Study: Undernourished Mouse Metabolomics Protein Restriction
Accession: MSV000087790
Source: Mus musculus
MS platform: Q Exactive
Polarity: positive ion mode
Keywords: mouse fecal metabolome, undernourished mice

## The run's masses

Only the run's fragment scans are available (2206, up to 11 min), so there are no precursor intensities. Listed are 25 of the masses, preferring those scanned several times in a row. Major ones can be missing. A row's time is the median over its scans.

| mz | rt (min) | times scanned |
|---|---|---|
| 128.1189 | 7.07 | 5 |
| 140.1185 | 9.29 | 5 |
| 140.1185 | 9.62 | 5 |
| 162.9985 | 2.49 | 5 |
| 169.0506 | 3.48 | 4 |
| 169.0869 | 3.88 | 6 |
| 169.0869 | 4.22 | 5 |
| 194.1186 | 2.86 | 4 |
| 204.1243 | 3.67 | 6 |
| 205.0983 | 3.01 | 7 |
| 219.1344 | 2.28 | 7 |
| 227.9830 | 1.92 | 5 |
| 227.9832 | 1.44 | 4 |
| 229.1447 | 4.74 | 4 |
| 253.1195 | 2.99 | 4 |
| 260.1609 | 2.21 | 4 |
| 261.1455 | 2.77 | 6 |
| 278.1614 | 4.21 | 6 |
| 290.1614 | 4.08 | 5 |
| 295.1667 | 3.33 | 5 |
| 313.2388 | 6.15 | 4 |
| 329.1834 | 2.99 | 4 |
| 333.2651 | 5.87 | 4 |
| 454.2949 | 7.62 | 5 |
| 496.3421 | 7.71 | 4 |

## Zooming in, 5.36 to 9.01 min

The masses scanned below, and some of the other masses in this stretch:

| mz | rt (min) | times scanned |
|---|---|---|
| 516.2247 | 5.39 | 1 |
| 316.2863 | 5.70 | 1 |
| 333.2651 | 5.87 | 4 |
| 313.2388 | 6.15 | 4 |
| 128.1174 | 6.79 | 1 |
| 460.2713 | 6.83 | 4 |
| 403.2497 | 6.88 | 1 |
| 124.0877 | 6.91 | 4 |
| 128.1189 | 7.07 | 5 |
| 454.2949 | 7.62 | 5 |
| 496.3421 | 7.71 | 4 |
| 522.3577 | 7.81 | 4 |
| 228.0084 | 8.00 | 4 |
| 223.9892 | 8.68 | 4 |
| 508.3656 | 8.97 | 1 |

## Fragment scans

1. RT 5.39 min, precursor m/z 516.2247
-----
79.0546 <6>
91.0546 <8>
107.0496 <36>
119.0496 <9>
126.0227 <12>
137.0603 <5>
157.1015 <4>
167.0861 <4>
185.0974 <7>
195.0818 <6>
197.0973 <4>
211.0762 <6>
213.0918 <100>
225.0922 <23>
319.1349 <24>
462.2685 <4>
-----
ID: Fragment formulas: 319.1349 C21H19O3+, 213.0918 C14H13O2+, 107.0496 C7H7O+. Best ion formula, uncertain: C27H34NO9+. Estimated probability 0.55.

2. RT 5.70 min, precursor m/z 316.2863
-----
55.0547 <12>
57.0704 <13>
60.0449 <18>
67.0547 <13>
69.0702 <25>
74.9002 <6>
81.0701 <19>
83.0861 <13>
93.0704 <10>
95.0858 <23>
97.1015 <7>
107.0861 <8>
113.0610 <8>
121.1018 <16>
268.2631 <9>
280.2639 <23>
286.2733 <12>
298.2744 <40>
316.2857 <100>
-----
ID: Tentatively the lipid SPB 18:1;O3 (C18H37NO3, [M+H]+). Estimated probability 0.57.

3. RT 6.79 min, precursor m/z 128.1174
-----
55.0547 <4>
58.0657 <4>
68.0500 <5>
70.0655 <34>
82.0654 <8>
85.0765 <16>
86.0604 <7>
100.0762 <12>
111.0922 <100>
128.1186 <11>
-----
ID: Low-mass fragments fit 111.0922 C6H11N2+, 85.0765 C4H9N2+, 82.0654 C5H8N+, 70.0655 C4H8N+.

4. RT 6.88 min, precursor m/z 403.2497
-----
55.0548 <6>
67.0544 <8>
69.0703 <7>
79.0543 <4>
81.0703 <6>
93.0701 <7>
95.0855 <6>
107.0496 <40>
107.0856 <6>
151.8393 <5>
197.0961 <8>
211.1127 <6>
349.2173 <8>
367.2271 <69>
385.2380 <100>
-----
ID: Peaks explained: 385.2380 C24H33O4+, 367.2271 C24H31O3+. [M+H]+ of C24H34O5; a weak lead is Gamabufotalin, CC12CCC(O)CC1CCC1C2C(O)CC2(C)C(c3ccc(=O)oc3)CCC12O or something close to it. Estimated probability 0.64. Likely class: Steroids and steroid derivatives.
Candidates for C24H34O5 [M+H]+, with the chance of each:
  39% Gamabufotalin, CC12CCC(O)CC1CCC1C2C(O)CC2(C)C(c3ccc(=O)oc3)CCC12O
  16% Telocinobufagin, CC12CCC(O)CC1(O)CCC1C2CCC2(C)C(c3ccc(=O)oc3)CCC12O
  6% CC12CCC(O)CC1CCC1C2(O)CCC2(C)C(c3ccc(=O)oc3)CCC12O
  3% Bufogenin B, CC12CCC(O)CC1CCC1C2CCC2(C)C(c3ccc(=O)oc3)C(O)CC12O
  3% 12alpha-hydroxybufalin, CC12CCC(O)CC1CCC1C2CC(O)C2(C)C(c3ccc(=O)oc3)CCC12O
  33% something else

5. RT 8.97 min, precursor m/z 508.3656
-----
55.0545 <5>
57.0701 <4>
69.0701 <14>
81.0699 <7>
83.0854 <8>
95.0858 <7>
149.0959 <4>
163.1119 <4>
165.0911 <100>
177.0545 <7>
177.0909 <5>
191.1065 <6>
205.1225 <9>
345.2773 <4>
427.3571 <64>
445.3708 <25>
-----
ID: Best ion formula, uncertain: C29H50NO6+. Estimated probability 0.52.

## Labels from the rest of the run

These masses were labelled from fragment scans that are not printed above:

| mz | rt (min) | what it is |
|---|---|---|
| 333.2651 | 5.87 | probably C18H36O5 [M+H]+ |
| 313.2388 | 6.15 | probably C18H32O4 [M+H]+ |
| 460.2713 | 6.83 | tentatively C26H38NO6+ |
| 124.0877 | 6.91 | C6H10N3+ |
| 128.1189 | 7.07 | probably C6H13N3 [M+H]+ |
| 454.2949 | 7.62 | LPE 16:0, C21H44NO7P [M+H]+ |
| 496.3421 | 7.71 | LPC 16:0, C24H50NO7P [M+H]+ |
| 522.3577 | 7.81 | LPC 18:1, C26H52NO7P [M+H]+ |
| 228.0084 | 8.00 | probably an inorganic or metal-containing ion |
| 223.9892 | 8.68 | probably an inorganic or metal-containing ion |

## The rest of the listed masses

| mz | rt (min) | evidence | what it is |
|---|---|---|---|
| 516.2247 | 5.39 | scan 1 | tentatively C27H34NO9+ |
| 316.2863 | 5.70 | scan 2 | tentatively SPB 18:1;O3, C18H37NO3 [M+H]+ |
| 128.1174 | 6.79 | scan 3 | unknown |
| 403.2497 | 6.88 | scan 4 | tentatively Gamabufotalin or an isomer, C24H34O5 [M+H]+ |
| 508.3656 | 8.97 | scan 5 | tentatively C29H50NO6+ |